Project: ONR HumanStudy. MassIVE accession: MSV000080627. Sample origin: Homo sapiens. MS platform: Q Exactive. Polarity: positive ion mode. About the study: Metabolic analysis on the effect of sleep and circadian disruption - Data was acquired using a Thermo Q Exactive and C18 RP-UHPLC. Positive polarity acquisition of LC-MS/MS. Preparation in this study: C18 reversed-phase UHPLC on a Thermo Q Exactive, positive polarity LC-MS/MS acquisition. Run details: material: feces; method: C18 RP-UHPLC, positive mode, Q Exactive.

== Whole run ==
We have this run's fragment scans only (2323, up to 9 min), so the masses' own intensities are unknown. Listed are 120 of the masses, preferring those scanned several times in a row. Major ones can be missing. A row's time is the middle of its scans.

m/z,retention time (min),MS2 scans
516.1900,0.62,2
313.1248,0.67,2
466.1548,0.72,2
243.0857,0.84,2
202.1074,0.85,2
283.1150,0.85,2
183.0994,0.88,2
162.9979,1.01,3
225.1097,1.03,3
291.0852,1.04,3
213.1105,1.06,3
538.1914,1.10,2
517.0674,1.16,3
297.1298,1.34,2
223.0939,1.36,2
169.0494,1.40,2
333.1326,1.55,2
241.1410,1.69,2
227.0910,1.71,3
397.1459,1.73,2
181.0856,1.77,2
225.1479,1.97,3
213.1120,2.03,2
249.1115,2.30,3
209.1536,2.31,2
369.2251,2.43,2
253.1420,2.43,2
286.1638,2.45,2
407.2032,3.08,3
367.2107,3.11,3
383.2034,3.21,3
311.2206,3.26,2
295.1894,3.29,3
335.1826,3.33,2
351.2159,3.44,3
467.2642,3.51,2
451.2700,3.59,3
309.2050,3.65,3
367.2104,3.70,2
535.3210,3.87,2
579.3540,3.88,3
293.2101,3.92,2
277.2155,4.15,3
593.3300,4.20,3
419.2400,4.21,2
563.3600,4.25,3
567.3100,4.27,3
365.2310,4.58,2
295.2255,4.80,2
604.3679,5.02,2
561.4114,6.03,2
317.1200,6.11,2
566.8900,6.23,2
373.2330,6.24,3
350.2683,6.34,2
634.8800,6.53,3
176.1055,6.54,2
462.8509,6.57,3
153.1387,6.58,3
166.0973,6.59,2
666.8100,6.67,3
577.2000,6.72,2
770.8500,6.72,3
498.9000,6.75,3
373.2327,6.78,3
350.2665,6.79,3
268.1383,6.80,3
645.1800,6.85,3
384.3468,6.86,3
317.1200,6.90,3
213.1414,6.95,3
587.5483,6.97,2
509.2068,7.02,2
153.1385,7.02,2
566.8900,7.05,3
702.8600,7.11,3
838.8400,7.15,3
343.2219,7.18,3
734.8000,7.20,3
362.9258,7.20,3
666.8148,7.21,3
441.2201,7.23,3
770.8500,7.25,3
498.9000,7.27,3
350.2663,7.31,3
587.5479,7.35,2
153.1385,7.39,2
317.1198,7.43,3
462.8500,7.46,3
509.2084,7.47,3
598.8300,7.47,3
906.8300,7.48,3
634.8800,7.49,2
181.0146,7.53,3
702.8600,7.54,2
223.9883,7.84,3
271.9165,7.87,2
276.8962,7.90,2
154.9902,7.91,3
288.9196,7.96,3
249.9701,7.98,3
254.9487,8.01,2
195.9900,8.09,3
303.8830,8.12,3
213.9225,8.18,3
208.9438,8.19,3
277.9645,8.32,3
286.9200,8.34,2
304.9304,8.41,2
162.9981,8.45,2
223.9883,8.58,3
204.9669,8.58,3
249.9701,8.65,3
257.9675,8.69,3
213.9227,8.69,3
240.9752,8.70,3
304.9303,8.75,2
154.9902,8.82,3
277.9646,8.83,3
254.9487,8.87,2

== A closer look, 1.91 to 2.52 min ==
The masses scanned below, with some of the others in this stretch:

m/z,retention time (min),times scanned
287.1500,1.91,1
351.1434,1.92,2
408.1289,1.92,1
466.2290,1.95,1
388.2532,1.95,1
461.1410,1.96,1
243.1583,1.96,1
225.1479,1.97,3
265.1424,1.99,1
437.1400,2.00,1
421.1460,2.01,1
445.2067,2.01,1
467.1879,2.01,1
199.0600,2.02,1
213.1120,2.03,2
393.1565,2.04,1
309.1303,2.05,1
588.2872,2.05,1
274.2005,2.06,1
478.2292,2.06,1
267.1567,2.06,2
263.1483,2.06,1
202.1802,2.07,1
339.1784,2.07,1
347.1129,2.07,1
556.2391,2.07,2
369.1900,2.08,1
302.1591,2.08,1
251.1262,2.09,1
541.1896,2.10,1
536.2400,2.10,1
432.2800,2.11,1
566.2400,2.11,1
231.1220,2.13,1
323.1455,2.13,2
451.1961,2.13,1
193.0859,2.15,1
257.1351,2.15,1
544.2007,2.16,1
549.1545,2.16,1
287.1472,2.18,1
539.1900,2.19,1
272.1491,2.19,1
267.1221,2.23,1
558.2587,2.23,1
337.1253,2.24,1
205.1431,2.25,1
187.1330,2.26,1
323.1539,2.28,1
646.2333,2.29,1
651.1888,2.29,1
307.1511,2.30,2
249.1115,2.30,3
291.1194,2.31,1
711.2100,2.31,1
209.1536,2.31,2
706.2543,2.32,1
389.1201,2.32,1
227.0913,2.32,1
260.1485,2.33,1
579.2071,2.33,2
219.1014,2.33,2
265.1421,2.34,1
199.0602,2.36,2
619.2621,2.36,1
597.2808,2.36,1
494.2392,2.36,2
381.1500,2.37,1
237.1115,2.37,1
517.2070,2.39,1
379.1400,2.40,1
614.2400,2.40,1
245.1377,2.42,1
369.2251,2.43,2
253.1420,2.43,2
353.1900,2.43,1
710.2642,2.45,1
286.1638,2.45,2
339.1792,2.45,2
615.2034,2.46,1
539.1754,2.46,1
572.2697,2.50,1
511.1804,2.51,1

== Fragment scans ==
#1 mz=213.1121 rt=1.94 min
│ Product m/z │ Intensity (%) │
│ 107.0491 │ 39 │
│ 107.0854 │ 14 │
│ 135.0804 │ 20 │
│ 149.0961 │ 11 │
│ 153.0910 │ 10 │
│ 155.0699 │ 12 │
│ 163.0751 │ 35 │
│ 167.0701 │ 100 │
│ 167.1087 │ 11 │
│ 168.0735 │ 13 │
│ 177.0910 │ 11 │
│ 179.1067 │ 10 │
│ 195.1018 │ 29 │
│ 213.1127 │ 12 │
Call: C11H17O4+; most likely C11H16O4 as [M+H]+. No structure assigned. Class: Phenols.
Possible structures for C11H16O4 [M+H]+ (probability): 4-(3-hydroxypropyl)-2,6-dimethoxyphenol, COc1cc(CCCO)cc(OC)c1O, p=12% | not listed, p=88%
Peak assignments: m/z 107.0491 C7H7O+ | m/z 107.0854 C8H11+ | m/z 135.0804 C9H11O+ loss of C2H6O3 | m/z 149.0961 C10H13O+ loss of CH2O2 + H2O | m/z 153.0910 C9H13O2+ loss of C2H4O2 | m/z 155.0699 C8H11O3+ loss of C3H6O | m/z 163.0751 C10H11O2+ | m/z 167.0701 C9H11O3+ loss of C2H6O | m/z 177.0910 C11H13O2+ loss of 2 H2O | m/z 195.1018 C11H15O3+ loss of H2O | m/z 213.1127 C11H17O4+ precursor

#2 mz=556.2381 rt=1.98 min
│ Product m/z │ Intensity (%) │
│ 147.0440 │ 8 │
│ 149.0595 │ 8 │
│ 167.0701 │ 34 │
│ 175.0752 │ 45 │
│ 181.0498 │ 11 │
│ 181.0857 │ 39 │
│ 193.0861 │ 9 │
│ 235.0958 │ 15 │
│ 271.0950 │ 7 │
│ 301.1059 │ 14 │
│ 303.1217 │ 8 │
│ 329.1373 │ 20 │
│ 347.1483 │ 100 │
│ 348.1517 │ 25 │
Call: C26H38NO12+; most likely C26H34O12 as [M+NH4]+. No structure assigned. Class: 2-arylbenzofuran flavonoids.
Peak assignments: m/z 147.0440 C9H7O2+ | m/z 149.0595 C9H9O2+ | m/z 167.0701 C9H11O3+ | m/z 175.0752 C11H11O2+ | m/z 181.0498 C9H9O4+ | m/z 181.0857 C10H13O3+ | m/z 193.0861 C11H13O3+ | m/z 235.0958 C13H15O4+ | m/z 271.0950 C16H15O4+ | m/z 301.1059 C17H17O5+ | m/z 303.1217 C17H19O5+ | m/z 329.1373 C19H21O5+ | m/z 347.1483 C19H23O6+

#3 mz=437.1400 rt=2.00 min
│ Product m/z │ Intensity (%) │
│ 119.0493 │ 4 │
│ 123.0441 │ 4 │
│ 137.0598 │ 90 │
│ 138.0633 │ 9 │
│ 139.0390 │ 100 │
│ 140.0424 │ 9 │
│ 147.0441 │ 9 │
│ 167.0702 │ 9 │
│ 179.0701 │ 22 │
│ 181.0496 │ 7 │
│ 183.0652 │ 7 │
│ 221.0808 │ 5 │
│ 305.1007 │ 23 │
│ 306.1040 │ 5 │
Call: C21H25O10+; most likely C21H24O10 as [M+H]+. No structure assigned. Class: Flavonoids.
Peak assignments: m/z 137.0598 C8H9O2+ | m/z 139.0390 C7H7O3+ | m/z 147.0441 C9H7O2+ | m/z 167.0702 C9H11O3+ | m/z 179.0701 C10H11O3+ | m/z 181.0496 C9H9O4+ | m/z 183.0652 C9H11O4+ | m/z 221.0808 C12H13O4+ | m/z 305.1007 C16H17O6+

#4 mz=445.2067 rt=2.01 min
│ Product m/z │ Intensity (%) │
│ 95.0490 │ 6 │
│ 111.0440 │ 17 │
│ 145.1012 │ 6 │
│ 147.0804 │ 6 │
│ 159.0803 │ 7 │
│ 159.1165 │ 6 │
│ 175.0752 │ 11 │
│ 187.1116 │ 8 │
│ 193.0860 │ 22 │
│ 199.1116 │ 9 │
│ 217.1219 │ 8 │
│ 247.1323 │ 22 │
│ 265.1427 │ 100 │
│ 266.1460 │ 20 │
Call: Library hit: CC(C=CC1(O)C2(C)COC1(C)CC(OC1OC(CO)C(O)C(O)C1O)C2)=CC(=O)O; C21H32O10; [M+H]+. No standard was run, so an isomer is possible. (Lipids and lipid-like molecules > Prenol lipids).
Peak assignments: m/z 95.0490 C6H7O+ | m/z 111.0440 C6H7O2+ | m/z 145.1012 C11H13+ | m/z 147.0804 C10H11O+ | m/z 159.0803 C11H11O+ | m/z 159.1165 C12H15+ | m/z 175.0752 C11H11O2+ | m/z 187.1116 C13H15O+ | m/z 193.0860 C11H13O3+ | m/z 199.1116 C14H15O+ | m/z 217.1219 C14H17O2+ | m/z 247.1323 C15H19O3+ | m/z 265.1427 C15H21O4+

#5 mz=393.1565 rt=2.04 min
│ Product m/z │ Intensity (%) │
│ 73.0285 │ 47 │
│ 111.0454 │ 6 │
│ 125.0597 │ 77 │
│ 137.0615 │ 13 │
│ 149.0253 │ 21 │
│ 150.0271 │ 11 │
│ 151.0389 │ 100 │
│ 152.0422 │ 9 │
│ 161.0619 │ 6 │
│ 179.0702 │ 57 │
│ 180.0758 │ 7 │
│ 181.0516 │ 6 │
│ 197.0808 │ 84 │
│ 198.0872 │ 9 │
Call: Ion formula C20H25O8+; adduct and structure open.
Peak assignments: m/z 73.0285 C3H5O2+ | m/z 111.0454 C6H7O2+ | m/z 125.0597 C7H9O2+ | m/z 151.0389 C8H7O3+ | m/z 179.0702 C10H11O3+ | m/z 197.0808 C10H13O4+

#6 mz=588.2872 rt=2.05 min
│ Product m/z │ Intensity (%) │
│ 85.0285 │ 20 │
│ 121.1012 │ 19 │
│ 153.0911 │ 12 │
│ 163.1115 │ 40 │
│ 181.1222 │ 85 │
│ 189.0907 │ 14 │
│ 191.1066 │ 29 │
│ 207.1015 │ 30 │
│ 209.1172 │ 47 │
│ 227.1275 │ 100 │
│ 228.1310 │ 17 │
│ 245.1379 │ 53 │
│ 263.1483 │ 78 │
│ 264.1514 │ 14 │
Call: Ion formula C24H46NO15+; adduct and structure open.
Peak assignments: m/z 85.0285 C4H5O2+ | m/z 153.0911 C9H13O2+ | m/z 163.1115 C11H15O+ | m/z 181.1222 C11H17O2+ | m/z 189.0907 C12H13O2+ | m/z 191.1066 C12H15O2+ | m/z 207.1015 C12H15O3+ | m/z 209.1172 C12H17O3+ | m/z 227.1275 C12H19O4+ | m/z 245.1379 C12H21O5+ | m/z 263.1483 C12H23O6+

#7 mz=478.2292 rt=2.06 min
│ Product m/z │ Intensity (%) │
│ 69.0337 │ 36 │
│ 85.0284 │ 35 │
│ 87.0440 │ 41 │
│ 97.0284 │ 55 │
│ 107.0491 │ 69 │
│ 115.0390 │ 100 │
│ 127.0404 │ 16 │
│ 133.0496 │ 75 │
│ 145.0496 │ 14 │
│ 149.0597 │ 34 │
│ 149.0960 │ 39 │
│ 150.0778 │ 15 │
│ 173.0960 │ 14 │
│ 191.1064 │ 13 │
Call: Level 2: C21H32O11 | [M+NH4]+ | CC(CCc1ccc(O)cc1)OC1OC(COC2OCC(O)(CO)C2O)C(O)C(O)C1O Stereochemistry is not determined. Compound class: Lipids and lipid-like molecules > Fatty Acyls.
Peak assignments: m/z 69.0337 C4H5O+ | m/z 85.0284 C4H5O2+ | m/z 87.0440 C4H7O2+ | m/z 97.0284 C5H5O2+ | m/z 107.0491 C7H7O+ | m/z 115.0390 C5H7O3+ | m/z 127.0404 C6H7O3+ | m/z 133.0496 C5H9O4+ | m/z 145.0496 C6H9O4+ | m/z 149.0597 C9H9O2+ | m/z 149.0960 C10H13O+ | m/z 173.0960 C12H13O+ | m/z 191.1064 C12H15O2+

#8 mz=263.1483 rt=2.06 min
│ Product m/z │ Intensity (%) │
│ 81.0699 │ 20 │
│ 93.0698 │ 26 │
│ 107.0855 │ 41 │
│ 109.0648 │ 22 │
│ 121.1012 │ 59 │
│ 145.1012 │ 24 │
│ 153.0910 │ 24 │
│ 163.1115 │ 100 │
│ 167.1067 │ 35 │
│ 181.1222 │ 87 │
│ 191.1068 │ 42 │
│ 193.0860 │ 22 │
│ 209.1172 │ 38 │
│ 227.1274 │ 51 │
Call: C12H23O6+; most likely C12H22O6 as [M+H]+. No structure assigned.
Peak assignments: m/z 81.0699 C6H9+ | m/z 93.0698 C7H9+ | m/z 107.0855 C8H11+ | m/z 109.0648 C7H9O+ | m/z 145.1012 C11H13+ | m/z 153.0910 C9H13O2+ | m/z 163.1115 C11H15O+ | m/z 167.1067 C10H15O2+ | m/z 181.1222 C11H17O2+ | m/z 191.1068 C12H15O2+ | m/z 193.0860 C11H13O3+ | m/z 209.1172 C12H17O3+ loss of 3 H2O | m/z 227.1274 C12H19O4+ loss of 2 H2O

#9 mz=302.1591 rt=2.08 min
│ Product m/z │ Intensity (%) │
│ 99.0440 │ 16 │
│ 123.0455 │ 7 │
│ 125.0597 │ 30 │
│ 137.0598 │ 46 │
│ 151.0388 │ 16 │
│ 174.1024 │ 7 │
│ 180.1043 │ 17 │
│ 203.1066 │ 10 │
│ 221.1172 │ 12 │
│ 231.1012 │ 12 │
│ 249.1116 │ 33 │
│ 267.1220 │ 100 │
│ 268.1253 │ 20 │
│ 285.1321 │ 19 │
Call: C14H24NO6+; most likely C14H20O6 as [M+NH4]+. No structure assigned.
Peak assignments: m/z 99.0440 C5H7O2+ | m/z 123.0455 C7H7O2+ | m/z 125.0597 C7H9O2+ | m/z 137.0598 C8H9O2+ | m/z 151.0388 C8H7O3+ | m/z 203.1066 C13H15O2+ | m/z 221.1172 C13H17O3+ | m/z 231.1012 C14H15O3+ | m/z 249.1116 C14H17O4+ loss of 2 H2O + NH3 | m/z 267.1220 C14H19O5+ loss of H2O + NH3 | m/z 285.1321 C14H21O6+ loss of NH3

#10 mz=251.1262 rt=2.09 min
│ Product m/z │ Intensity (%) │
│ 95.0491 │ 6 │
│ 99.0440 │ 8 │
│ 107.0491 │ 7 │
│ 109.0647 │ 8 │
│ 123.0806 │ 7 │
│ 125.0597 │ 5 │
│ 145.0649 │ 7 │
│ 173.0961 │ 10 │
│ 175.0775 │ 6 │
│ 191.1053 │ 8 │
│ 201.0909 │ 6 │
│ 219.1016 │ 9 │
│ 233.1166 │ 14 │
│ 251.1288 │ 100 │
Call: Ion formula C14H19O4+; adduct and structure open.
Peak assignments: m/z 95.0491 C6H7O+ | m/z 99.0440 C5H7O2+ | m/z 107.0491 C7H7O+ | m/z 109.0647 C7H9O+ | m/z 125.0597 C7H9O2+ | m/z 145.0649 C10H9O+ | m/z 173.0961 C12H13O+ loss of C2H6O3 | m/z 191.1053 C12H15O2+ loss of C2H4O2 | m/z 201.0909 C13H13O2+ | m/z 219.1016 C13H15O3+ loss of CH4O | m/z 233.1166 C14H17O3+ loss of H2O | m/z 251.1288 C14H19O4+ precursor

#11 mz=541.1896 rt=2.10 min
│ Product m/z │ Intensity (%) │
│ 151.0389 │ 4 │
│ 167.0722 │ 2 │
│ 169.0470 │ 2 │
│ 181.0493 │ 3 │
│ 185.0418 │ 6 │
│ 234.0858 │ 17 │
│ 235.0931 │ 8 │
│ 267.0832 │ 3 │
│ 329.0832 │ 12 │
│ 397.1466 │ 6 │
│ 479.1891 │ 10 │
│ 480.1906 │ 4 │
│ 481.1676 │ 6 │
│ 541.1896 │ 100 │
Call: C23H34NaO13+; most likely C23H34O13 as [M+Na]+. No structure assigned. Class: Saccharolipids.
Possible structures for C23H34O13 [M+Na]+ (probability): COc1cc(CCCO)cc(OC)c1OC1OC(COC(=O)CC(C)(O)CC(=O)O)C(O)C(O)C1O (in silico), p=21% | not listed, p=79%
Peak assignments: m/z 151.0389 C8H7O3+ | m/z 169.0470 C6H10NaO4+ | m/z 181.0493 C9H9O4+ | m/z 185.0418 C6H10NaO5+ | m/z 235.0931 C11H16NaO4+ | m/z 267.0832 C11H16NaO6+ | m/z 329.0832 C12H18NaO9+ | m/z 479.1891 C22H32NaO10+ loss of CH2O3 | m/z 481.1676 C21H30NaO11+ loss of C2H4O2 | m/z 541.1896 C23H34NaO13+ precursor

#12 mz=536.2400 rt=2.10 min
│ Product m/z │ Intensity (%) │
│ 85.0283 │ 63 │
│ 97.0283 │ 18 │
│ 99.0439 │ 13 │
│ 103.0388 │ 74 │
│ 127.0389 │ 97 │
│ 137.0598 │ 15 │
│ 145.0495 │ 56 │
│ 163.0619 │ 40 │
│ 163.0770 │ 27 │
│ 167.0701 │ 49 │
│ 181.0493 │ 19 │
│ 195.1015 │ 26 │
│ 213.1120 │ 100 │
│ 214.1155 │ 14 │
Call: By mass alone: 103.0388 C4H7O3+, 85.0283 C4H5O2+.

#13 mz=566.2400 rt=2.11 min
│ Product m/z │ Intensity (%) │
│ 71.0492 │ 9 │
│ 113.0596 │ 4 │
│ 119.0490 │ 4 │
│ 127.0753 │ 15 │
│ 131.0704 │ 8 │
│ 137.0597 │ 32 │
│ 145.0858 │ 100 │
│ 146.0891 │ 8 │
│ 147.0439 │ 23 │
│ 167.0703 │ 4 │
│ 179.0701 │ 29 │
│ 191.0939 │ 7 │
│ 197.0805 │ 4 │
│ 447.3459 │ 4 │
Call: C24H40NO14+; most likely C24H36O14 as [M+NH4]+. No structure assigned.
Peak assignments: m/z 71.0492 C4H7O+ | m/z 119.0490 C8H7O+ | m/z 127.0753 C7H11O2+ | m/z 131.0704 C6H11O3+ | m/z 137.0597 C8H9O2+ | m/z 145.0858 C7H13O3+ | m/z 147.0439 C9H7O2+ | m/z 167.0703 C9H11O3+ | m/z 179.0701 C10H11O3+ | m/z 197.0805 C10H13O4+

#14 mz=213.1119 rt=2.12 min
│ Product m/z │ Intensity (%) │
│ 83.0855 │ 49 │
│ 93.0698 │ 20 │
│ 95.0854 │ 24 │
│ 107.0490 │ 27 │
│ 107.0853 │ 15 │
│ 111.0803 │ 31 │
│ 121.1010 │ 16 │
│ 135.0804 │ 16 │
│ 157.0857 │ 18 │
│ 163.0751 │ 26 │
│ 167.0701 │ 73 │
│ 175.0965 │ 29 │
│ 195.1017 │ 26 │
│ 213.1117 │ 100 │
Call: Ion formula C11H17O4+; adduct and structure open.
Peak assignments: m/z 83.0855 C6H11+ | m/z 93.0698 C7H9+ | m/z 95.0854 C7H11+ | m/z 107.0490 C7H7O+ | m/z 107.0853 C8H11+ | m/z 111.0803 C7H11O+ | m/z 135.0804 C9H11O+ loss of C2H6O3 | m/z 157.0857 C8H13O3+ loss of C3H4O | m/z 163.0751 C10H11O2+ | m/z 167.0701 C9H11O3+ loss of C2H6O | m/z 175.0965 C8H15O4+ loss of C3H2 | m/z 195.1017 C11H15O3+ loss of H2O | m/z 213.1117 C11H17O4+ precursor

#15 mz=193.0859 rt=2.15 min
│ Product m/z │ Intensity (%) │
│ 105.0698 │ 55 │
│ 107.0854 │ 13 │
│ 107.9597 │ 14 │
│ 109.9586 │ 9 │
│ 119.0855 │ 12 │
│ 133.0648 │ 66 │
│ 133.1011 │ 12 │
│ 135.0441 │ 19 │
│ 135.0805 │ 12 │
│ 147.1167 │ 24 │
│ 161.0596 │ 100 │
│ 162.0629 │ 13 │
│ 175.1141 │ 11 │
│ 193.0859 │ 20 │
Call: Ion formula C11H13O3+; adduct and structure open.
Peak assignments: m/z 105.0698 C8H9+ loss of C3H4O3 | m/z 107.0854 C8H11+ loss of C3H2O3 | m/z 119.0855 C9H11+ loss of C2H2O3 | m/z 133.0648 C9H9O+ loss of C2H4O2 | m/z 135.0441 C8H7O2+ loss of C3H6O | m/z 135.0805 C9H11O+ loss of C2H2O2 | m/z 161.0596 C10H9O2+ loss of CH4O | m/z 193.0859 C11H13O3+ precursor

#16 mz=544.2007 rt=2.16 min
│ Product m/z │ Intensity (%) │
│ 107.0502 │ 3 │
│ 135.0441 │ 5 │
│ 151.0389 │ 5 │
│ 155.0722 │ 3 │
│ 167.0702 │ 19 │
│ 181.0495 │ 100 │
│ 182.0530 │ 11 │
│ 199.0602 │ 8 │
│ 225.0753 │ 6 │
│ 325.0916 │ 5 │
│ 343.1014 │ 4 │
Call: C24H34NO13+; most likely C24H30O13 as [M+NH4]+. No structure assigned. Class: Tannins.
Possible structures for C24H30O13 [M+NH4]+ (probability): COc1cc(C(=O)OCC2OC(Oc3c(OC)cc(CO)cc3OC)C(O)C(O)C2O)cc(OC)c1O (in silico), p=18% | COc1cc(COC2OC(COC(=O)c3cc(OC)c(O)c(OC)c3)C(O)C(O)C2O)cc(OC)c1O (in silico), p=3% | not listed, p=79%
Peak assignments: m/z 135.0441 C8H7O2+ | m/z 151.0389 C8H7O3+ | m/z 167.0702 C9H11O3+ | m/z 181.0495 C9H9O4+ | m/z 199.0602 C9H11O5+ | m/z 225.0753 C11H13O5+ | m/z 325.0916 C15H17O8+ | m/z 343.1014 C15H19O9+

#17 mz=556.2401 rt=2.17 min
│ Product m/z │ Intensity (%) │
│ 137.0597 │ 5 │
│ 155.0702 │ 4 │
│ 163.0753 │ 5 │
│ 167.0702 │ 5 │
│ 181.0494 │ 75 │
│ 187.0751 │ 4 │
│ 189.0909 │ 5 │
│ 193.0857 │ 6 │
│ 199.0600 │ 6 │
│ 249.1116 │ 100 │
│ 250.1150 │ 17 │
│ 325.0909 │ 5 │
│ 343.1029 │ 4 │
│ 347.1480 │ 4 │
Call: C26H38NO12+; most likely C26H34O12 as [M+NH4]+. No structure assigned.
Peak assignments: m/z 137.0597 C8H9O2+ | m/z 163.0753 C10H11O2+ | m/z 167.0702 C9H11O3+ | m/z 181.0494 C9H9O4+ | m/z 189.0909 C12H13O2+ | m/z 193.0857 C11H13O3+ | m/z 199.0600 C9H11O5+ | m/z 249.1116 C14H17O4+ | m/z 325.0909 C15H17O8+ | m/z 343.1029 C15H19O9+ | m/z 347.1480 C19H23O6+

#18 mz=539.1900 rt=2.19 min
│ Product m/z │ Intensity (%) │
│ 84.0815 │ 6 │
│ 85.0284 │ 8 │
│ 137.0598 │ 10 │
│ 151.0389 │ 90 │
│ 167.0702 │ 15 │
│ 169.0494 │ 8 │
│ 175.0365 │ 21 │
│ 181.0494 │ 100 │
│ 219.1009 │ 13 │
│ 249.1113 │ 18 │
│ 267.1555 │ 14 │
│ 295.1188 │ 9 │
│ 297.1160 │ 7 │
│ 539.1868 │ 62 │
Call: Ion formula probably C27H32NaO10+. Another ion of the same compound would help confirm this.
Peak assignments: m/z 85.0284 C4H5O2+ | m/z 137.0598 C8H9O2+ | m/z 151.0389 C8H7O3+ | m/z 167.0702 C9H11O3+ | m/z 169.0494 C8H9O4+ | m/z 175.0365 C8H8NaO3+ | m/z 181.0494 C9H9O4+ | m/z 267.1555 C13H24NaO4+ | m/z 295.1188 C15H19O6+ | m/z 297.1160 C11H21O9+ | m/z 539.1868 C27H32NaO10+ precursor

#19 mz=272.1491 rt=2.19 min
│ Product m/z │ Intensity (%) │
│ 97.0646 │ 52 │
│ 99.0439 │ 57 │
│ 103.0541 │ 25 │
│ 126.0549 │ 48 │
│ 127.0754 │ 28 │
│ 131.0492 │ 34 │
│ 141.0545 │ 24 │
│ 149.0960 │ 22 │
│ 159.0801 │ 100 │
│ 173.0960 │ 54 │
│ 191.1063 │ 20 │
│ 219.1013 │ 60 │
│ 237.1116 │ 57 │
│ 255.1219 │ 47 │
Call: Ion formula C13H22NO5+; adduct and structure open.
Peak assignments: m/z 97.0646 C6H9O+ | m/z 99.0439 C5H7O2+ | m/z 103.0541 C8H7+ | m/z 127.0754 C7H11O2+ | m/z 131.0492 C9H7O+ | m/z 141.0545 C7H9O3+ | m/z 149.0960 C10H13O+ | m/z 159.0801 C11H11O+ | m/z 173.0960 C12H13O+ | m/z 191.1063 C12H15O2+ | m/z 219.1013 C13H15O3+ loss of 2 H2O + NH3 | m/z 237.1116 C13H17O4+ loss of H2O + NH3 | m/z 255.1219 C13H19O5+ loss of NH3

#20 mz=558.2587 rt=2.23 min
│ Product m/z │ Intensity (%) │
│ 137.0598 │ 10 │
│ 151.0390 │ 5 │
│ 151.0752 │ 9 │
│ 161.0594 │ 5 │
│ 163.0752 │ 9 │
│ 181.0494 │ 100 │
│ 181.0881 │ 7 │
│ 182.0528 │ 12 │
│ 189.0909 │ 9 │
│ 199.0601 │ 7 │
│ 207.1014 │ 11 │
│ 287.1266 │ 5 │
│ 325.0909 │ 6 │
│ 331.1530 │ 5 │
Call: C26H40NO12+; most likely C26H36O12 as [M+NH4]+. No structure assigned.
Peak assignments: m/z 137.0598 C8H9O2+ | m/z 151.0390 C8H7O3+ | m/z 151.0752 C9H11O2+ | m/z 161.0594 C10H9O2+ | m/z 163.0752 C10H11O2+ | m/z 181.0494 C9H9O4+ | m/z 189.0909 C12H13O2+ | m/z 199.0601 C9H11O5+ | m/z 207.1014 C12H15O3+ | m/z 287.1266 C17H19O4+ | m/z 325.0909 C15H17O8+ | m/z 331.1530 C19H23O5+

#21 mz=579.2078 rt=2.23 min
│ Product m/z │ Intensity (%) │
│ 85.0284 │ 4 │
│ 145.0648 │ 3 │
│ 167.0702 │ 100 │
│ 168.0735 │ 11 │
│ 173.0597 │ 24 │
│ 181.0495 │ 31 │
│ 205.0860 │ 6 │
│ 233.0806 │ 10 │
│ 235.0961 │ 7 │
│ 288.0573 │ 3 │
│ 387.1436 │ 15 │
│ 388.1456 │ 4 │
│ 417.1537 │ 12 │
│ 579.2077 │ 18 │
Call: Ion formula C28H35O13+; adduct and structure open. Class: Lignan glycosides.
Possible structures for C28H36O14 [M+H-H2O]+ (probability): COc1cc(C2OCC3(OC4OC(CO)C(O)C(O)C4O)C(c4cc(OC)c(O)c(OC)c4)OCC23)cc(OC)c1O, p=15% | not listed, p=85%
Peak assignments: m/z 167.0702 C9H11O3+ | m/z 173.0597 C11H9O2+ | m/z 181.0495 C9H9O4+ | m/z 205.0860 C12H13O3+ | m/z 233.0806 C13H13O4+ | m/z 235.0961 C13H15O4+ | m/z 387.1436 C21H23O7+ | m/z 417.1537 C22H25O8+ | m/z 579.2077 C28H35O13+ precursor

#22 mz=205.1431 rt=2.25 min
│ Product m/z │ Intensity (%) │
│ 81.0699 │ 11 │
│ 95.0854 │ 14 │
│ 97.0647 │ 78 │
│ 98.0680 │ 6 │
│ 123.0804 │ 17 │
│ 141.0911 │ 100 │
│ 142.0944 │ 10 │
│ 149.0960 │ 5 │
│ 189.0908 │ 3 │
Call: C10H21O4+; most likely C10H20O4 as [M+H]+. No structure assigned.
Peak assignments: m/z 81.0699 C6H9+ | m/z 95.0854 C7H11+ | m/z 97.0647 C6H9O+ | m/z 141.0911 C8H13O2+

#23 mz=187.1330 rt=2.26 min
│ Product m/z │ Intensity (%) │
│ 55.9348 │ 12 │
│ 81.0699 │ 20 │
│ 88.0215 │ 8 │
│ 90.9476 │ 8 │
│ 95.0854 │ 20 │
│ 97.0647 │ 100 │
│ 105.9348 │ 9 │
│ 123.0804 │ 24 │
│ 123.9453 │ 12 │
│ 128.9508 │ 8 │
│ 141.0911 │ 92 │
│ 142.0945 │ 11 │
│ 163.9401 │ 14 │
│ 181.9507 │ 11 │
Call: Elutes with scan 22, and together they fit one molecule, C10H20O4, as [M+H]+ there and [M+H-H2O]+ here. The ion is then C10H19O3+.
Peak assignments: m/z 81.0699 C6H9+ | m/z 95.0854 C7H11+ loss of C3H8O3 | m/z 97.0647 C6H9O+ loss of C4H10O2 | m/z 141.0911 C8H13O2+ loss of C2H6O

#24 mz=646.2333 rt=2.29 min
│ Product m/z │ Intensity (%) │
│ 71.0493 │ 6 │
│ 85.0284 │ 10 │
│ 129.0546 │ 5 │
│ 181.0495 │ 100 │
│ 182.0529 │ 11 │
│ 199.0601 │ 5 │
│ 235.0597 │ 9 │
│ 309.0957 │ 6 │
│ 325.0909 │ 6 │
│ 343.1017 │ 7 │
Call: C28H40NO16+; most likely C28H36O16 as [M+NH4]+. No structure assigned. Class: Tannins.
Peak assignments: m/z 71.0493 C4H7O+ | m/z 85.0284 C4H5O2+ | m/z 129.0546 C6H9O3+ | m/z 181.0495 C9H9O4+ | m/z 199.0601 C9H11O5+ | m/z 235.0597 C12H11O5+ | m/z 309.0957 C15H17O7+ | m/z 325.0909 C15H17O8+ | m/z 343.1017 C15H19O9+

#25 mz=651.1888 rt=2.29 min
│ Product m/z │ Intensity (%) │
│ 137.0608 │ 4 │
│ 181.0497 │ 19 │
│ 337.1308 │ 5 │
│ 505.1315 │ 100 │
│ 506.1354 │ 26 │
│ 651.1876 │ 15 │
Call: Comes out with scan 24, and the two masses fit one molecule, C28H36O16, as [M+NH4]+ there and [M+Na]+ here. So this ion is probably C28H36NaO16+.
Possible structures for C28H36O16 [M+Na]+ (probability): COc1cc(OC2OC(COC(=O)c3cc(OC)c(OC4OC(C)C(O)C(O)C4O)c(OC)c3)C(O)C(O)C2O)ccc1O, p=8% | COc1cc(OC2OC(COC(=O)c3cc(OC)c(O)c(OC)c3)C(O)C(O)C2O)ccc1OC1OC(C)C(O)C(O)C1O (in silico), p=5% | COc1cc(O)ccc1OC1OC(COC(=O)c2cc(OC)c(OC3OC(C)C(O)C(O)C3O)c(OC)c2)C(O)C(O)C1O (in silico), p=4% | not listed, p=83%
Peak assignments: m/z 181.0497 C9H9O4+ | m/z 337.1308 C17H21O7+ | m/z 505.1315 C22H26NaO12+ | m/z 651.1876 C28H36NaO16+ precursor

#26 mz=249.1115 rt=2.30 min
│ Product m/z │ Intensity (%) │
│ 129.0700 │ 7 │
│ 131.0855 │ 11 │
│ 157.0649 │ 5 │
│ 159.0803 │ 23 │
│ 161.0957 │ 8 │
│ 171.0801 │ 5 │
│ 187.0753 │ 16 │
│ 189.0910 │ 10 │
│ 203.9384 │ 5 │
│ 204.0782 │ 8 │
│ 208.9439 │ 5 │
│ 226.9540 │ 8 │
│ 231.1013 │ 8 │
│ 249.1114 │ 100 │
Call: Ion formula C14H17O4+; adduct and structure open.
Peak assignments: m/z 129.0700 C10H9+ | m/z 131.0855 C10H11+ | m/z 157.0649 C11H9O+ loss of C3H8O3 | m/z 159.0803 C11H11O+ loss of C3H6O3 | m/z 161.0957 C11H13O+ loss of C3H4O3 | m/z 171.0801 C12H11O+ loss of C2H6O3 | m/z 187.0753 C12H11O2+ loss of C2H6O2 | m/z 189.0910 C12H13O2+ loss of C2H4O2 | m/z 231.1013 C14H15O3+ loss of H2O | m/z 249.1114 C14H17O4+ precursor

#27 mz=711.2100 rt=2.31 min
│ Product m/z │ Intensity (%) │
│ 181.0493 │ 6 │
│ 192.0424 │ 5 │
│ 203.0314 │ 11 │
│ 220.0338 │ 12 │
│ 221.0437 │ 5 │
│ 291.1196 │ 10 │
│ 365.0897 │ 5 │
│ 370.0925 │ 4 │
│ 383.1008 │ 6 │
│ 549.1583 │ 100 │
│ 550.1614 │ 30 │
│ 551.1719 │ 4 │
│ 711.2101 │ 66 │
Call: C30H40NaO18+; most likely C30H40O18 as [M+Na]+. No structure assigned. Class: Tannins.
Possible structures for C30H40O18 [M+Na]+ (probability): COc1cc(C(=O)OCC2OC(Oc3c(OC)cc(CO)cc3OC)C(O)C(O)C2O)cc(OC)c1OC1OC(CO)C(O)C(O)C1O (in silico), p=19% | COc1cc(OC2OC(COC(=O)c3cc(OC)c(OC4OC(CO)C(O)C(O)C4O)c(OC)c3)C(O)C(O)C2O)cc(OC)c1OC (in silico), p=3% | not listed, p=78%
Peak assignments: m/z 181.0493 C9H9O4+ | m/z 203.0314 C9H8NaO4+ | m/z 291.1196 C14H20NaO5+ | m/z 549.1583 C24H30NaO13+ | m/z 711.2101 C30H40NaO18+ precursor

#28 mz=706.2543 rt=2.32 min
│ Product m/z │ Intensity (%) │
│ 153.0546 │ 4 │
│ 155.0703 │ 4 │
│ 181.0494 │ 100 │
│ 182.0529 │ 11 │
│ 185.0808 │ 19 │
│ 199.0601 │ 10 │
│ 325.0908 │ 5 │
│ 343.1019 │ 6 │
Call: Appears at about the same time as scan 27, and together they fit one molecule, C30H40O18, as [M+Na]+ there and [M+NH4]+ here. The ion is then C30H44NO18+.
Peak assignments: m/z 153.0546 C8H9O3+ | m/z 181.0494 C9H9O4+ | m/z 185.0808 C9H13O4+ | m/z 199.0601 C9H11O5+ | m/z 325.0908 C15H17O8+ | m/z 343.1019 C15H19O9+

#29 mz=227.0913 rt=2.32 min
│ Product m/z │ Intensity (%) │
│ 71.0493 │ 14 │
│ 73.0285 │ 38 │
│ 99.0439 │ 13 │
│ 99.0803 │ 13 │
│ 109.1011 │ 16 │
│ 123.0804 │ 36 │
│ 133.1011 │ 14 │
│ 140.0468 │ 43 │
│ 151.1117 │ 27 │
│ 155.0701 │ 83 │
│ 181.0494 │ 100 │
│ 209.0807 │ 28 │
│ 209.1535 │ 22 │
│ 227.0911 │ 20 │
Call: C11H15O5+; most likely C11H14O5 as [M+H]+. No structure assigned. Class: Organooxygen compounds.
Possible structures for C11H14O5 [M+H]+ (probability): COc1cc(C(=O)CCO)cc(OC)c1O, p=25% | COc1cc(C(=O)CCO)cc(CO)c1O, p=3% | not listed, p=72%
Peak assignments: m/z 71.0493 C4H7O+ | m/z 73.0285 C3H5O2+ | m/z 99.0439 C5H7O2+ | m/z 99.0803 C6H11O+ | m/z 109.1011 C8H13+ | m/z 155.0701 C8H11O3+ loss of C3H4O2 | m/z 181.0494 C9H9O4+ loss of C2H6O | m/z 209.0807 C11H13O4+ loss of H2O | m/z 227.0911 C11H15O5+ precursor

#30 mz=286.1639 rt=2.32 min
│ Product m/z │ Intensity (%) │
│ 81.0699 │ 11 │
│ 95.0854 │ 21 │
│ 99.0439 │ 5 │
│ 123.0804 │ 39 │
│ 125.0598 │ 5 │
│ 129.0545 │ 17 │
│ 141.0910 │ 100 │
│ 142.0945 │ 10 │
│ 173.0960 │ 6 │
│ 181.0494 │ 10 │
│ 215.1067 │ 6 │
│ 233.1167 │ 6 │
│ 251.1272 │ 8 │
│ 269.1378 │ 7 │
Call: C14H24NO5+; most likely C14H20O5 as [M+NH4]+. No structure assigned.
Possible structures for C14H20O5 [M+NH4]+ (probability): CC1(C2CCC(C3(C)CCC(=O)O3)O2)CCC(=O)O1, p=10% | not listed, p=90%
Peak assignments: m/z 81.0699 C6H9+ | m/z 95.0854 C7H11+ | m/z 99.0439 C5H7O2+ | m/z 125.0598 C7H9O2+ | m/z 129.0545 C6H9O3+ | m/z 141.0910 C8H13O2+ | m/z 173.0960 C12H13O+ | m/z 215.1067 C14H15O2+ | m/z 233.1167 C14H17O3+ loss of 2 H2O + NH3 | m/z 251.1272 C14H19O4+ loss of H2O + NH3 | m/z 269.1378 C14H21O5+ loss of NH3

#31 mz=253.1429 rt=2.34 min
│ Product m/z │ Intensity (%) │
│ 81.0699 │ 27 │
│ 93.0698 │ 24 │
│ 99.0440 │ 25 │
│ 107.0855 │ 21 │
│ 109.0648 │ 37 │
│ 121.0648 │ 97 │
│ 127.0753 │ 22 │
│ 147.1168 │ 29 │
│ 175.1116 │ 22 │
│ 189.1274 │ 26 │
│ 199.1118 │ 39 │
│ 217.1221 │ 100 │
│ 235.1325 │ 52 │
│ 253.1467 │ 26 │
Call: Ion formula C14H21O4+; adduct and structure open.
Peak assignments: m/z 81.0699 C6H9+ | m/z 93.0698 C7H9+ | m/z 99.0440 C5H7O2+ | m/z 107.0855 C8H11+ | m/z 109.0648 C7H9O+ | m/z 121.0648 C8H9O+ | m/z 127.0753 C7H11O2+ | m/z 147.1168 C11H15+ | m/z 175.1116 C12H15O+ loss of C2H6O3 | m/z 189.1274 C13H17O+ loss of CH2O2 + H2O | m/z 199.1118 C14H15O+ loss of 3 H2O | m/z 217.1221 C14H17O2+ loss of 2 H2O | m/z 235.1325 C14H19O3+ loss of H2O

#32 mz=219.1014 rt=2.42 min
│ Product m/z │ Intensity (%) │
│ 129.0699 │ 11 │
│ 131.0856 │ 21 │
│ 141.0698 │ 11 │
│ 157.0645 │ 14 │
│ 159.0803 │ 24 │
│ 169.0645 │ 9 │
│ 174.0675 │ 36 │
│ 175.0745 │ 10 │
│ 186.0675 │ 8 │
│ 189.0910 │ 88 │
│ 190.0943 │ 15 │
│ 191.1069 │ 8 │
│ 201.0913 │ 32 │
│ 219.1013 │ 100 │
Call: Ion formula C13H15O3+; adduct and structure open.
Peak assignments: m/z 129.0699 C10H9+ loss of C3H6O3 | m/z 131.0856 C10H11+ loss of C3H4O3 | m/z 141.0698 C11H9+ loss of C2H6O3 | m/z 157.0645 C11H9O+ loss of C2H6O2 | m/z 159.0803 C11H11O+ loss of C2H4O2 | m/z 169.0645 C12H9O+ | m/z 175.0745 C11H11O2+ loss of C2H4O | m/z 189.0910 C12H13O2+ loss of CH2O | m/z 191.1069 C12H15O2+ loss of CO | m/z 201.0913 C13H13O2+ loss of H2O | m/z 219.1013 C13H15O3+ precursor

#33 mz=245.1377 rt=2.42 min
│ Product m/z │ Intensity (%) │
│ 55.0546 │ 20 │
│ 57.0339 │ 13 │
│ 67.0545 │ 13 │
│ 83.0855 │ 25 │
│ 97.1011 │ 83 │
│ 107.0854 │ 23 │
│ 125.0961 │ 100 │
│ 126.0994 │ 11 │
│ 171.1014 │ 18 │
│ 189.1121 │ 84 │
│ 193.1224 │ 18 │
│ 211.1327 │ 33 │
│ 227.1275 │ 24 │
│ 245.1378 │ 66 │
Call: Ion formula C12H21O5+; adduct and structure open.
Peak assignments: m/z 55.0546 C4H7+ | m/z 57.0339 C3H5O+ | m/z 67.0545 C5H7+ | m/z 83.0855 C6H11+ | m/z 97.1011 C7H13+ | m/z 107.0854 C8H11+ | m/z 171.1014 C9H15O3+ loss of C3H6O2 | m/z 189.1121 C9H17O4+ loss of C3H4O | m/z 227.1275 C12H19O4+ loss of H2O | m/z 245.1378 C12H21O5+ precursor

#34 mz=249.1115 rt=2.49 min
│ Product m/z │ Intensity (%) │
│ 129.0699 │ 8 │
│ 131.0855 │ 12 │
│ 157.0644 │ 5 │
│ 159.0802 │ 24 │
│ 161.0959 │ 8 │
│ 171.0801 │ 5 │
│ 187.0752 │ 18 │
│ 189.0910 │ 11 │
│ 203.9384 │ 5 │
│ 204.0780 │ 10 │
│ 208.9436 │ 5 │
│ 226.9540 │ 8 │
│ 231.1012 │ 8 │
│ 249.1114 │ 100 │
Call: Ion formula C14H17O4+; adduct and structure open.
Peak assignments: m/z 129.0699 C10H9+ | m/z 131.0855 C10H11+ | m/z 157.0644 C11H9O+ loss of C3H8O3 | m/z 159.0802 C11H11O+ loss of C3H6O3 | m/z 161.0959 C11H13O+ loss of C3H4O3 | m/z 171.0801 C12H11O+ loss of C2H6O3 | m/z 187.0752 C12H11O2+ loss of C2H6O2 | m/z 189.0910 C12H13O2+ loss of C2H4O2 | m/z 231.1012 C14H15O3+ loss of H2O | m/z 249.1114 C14H17O4+ precursor

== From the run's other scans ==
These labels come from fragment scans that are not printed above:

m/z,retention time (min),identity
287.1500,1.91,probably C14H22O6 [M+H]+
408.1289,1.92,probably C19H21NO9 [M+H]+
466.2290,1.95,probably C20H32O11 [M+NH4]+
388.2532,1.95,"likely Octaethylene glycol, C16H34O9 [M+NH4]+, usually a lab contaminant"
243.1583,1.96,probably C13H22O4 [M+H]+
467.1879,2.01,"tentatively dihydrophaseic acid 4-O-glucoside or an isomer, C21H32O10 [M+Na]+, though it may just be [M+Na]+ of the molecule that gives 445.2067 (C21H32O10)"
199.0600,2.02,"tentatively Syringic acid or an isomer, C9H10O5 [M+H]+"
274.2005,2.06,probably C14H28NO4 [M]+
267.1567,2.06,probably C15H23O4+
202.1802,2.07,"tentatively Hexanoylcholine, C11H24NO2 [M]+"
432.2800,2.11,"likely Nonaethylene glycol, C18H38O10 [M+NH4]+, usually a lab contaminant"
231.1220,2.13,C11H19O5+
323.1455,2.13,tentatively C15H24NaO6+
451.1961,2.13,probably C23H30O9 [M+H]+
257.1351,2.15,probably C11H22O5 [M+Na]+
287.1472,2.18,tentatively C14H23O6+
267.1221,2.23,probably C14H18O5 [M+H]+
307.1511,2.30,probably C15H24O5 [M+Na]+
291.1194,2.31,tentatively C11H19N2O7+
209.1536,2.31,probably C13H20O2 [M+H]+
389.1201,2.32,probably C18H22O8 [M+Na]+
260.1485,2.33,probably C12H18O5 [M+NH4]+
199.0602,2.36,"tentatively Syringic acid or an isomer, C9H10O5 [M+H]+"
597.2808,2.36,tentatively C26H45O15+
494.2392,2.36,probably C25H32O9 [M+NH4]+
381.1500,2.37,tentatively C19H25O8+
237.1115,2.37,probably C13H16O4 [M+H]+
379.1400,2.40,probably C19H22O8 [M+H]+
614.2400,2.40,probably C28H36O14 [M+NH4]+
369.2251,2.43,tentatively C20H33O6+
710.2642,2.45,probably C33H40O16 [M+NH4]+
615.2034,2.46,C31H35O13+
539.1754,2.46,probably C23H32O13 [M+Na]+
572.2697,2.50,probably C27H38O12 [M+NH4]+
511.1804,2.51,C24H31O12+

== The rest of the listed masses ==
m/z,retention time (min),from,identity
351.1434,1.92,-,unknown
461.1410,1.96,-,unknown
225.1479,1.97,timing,probably [M+H-H2O]+ of the molecule that gives 243.1583 (C13H22O4)
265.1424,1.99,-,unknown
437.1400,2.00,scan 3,probably C21H24O10 [M+H]+
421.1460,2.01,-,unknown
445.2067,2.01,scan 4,"putatively CC(C=CC1(O)C2(C)COC1(C)CC(OC1OC(CO)C(O)C(O)C1O)C2)=CC(=O)O or an isomer, C21H32O10 [M+H]+"
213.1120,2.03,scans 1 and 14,probably C11H16O4 [M+H]+
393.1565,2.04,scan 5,C20H25O8+
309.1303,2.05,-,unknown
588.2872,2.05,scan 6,C24H46NO15+
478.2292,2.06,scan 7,"putatively CC(CCc1ccc(O)cc1)OC1OC(COC2OCC(O)(CO)C2O)C(O)C(O)C1O or an isomer, C21H32O11 [M+NH4]+"
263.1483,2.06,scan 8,probably C12H22O6 [M+H]+
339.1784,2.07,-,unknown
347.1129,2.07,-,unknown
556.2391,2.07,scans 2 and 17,probably C26H34O12 [M+NH4]+
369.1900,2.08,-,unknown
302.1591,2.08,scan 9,probably C14H20O6 [M+NH4]+
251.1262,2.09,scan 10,C14H19O4+
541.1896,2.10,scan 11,probably C23H34O13 [M+Na]+
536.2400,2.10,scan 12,unknown
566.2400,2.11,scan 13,probably C24H36O14 [M+NH4]+
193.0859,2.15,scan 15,C11H13O3+
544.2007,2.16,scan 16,probably C24H30O13 [M+NH4]+
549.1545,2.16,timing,probably [M+Na]+ of the molecule that gives 544.2007 (C24H30O13)
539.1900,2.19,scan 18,tentatively C27H32NaO10+
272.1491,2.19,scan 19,C13H22NO5+
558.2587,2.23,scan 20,probably C26H36O12 [M+NH4]+
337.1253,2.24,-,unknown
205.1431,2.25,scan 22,probably C10H20O4 [M+H]+
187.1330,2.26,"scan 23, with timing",probably [M+H-H2O]+ of the molecule that gives 205.1431 (C10H20O4)
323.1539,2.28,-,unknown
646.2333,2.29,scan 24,probably C28H36O16 [M+NH4]+
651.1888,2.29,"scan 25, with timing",probably [M+Na]+ of the molecule that gives 646.2333 (C28H36O16)
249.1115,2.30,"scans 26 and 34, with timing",probably [M+H-H2O]+ of the molecule that gives 267.1221 (C14H18O5)
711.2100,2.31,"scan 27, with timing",probably [M+Na]+ of the molecule that gives 706.2543 (C30H40O18)
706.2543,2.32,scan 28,probably C30H40O18 [M+NH4]+
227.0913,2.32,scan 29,probably C11H14O5 [M+H]+
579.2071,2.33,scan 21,C28H35O13+
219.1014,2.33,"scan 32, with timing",probably [M+H-H2O]+ of the molecule that gives 237.1115 (C13H16O4)
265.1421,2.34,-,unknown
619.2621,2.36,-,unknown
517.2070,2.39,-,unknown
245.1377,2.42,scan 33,C12H21O5+
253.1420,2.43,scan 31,C14H21O4+
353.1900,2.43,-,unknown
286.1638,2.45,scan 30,probably C14H20O5 [M+NH4]+
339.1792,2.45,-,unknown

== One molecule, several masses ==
- At 1.96 min, 2 masses probably come from one molecule, C13H22O4: 243.1583 [M+H]+ and 225.1479 [M+H-H2O]+.
- At 2.16 min, 2 masses probably come from one molecule, C24H30O13: 544.2007 [M+NH4]+ and 549.1545 [M+Na]+.
- At 2.23 min, 2 masses probably come from one molecule, C14H18O5: 267.1221 [M+H]+ and 249.1115 [M+H-H2O]+.
- At 2.25 min, 2 masses probably come from one molecule, C10H20O4: 205.1431 [M+H]+ and 187.1330 [M+H-H2O]+.
- At 2.29 min, 2 masses probably come from one molecule, C28H36O16: 646.2333 [M+NH4]+ and 651.1888 [M+Na]+.
- At 2.32 min, 2 masses probably come from one molecule, C30H40O18: 706.2543 [M+NH4]+ and 711.2100 [M+Na]+.
- At 2.37 min, 2 masses probably come from one molecule, C13H16O4: 237.1115 [M+H]+ and 219.1014 [M+H-H2O]+.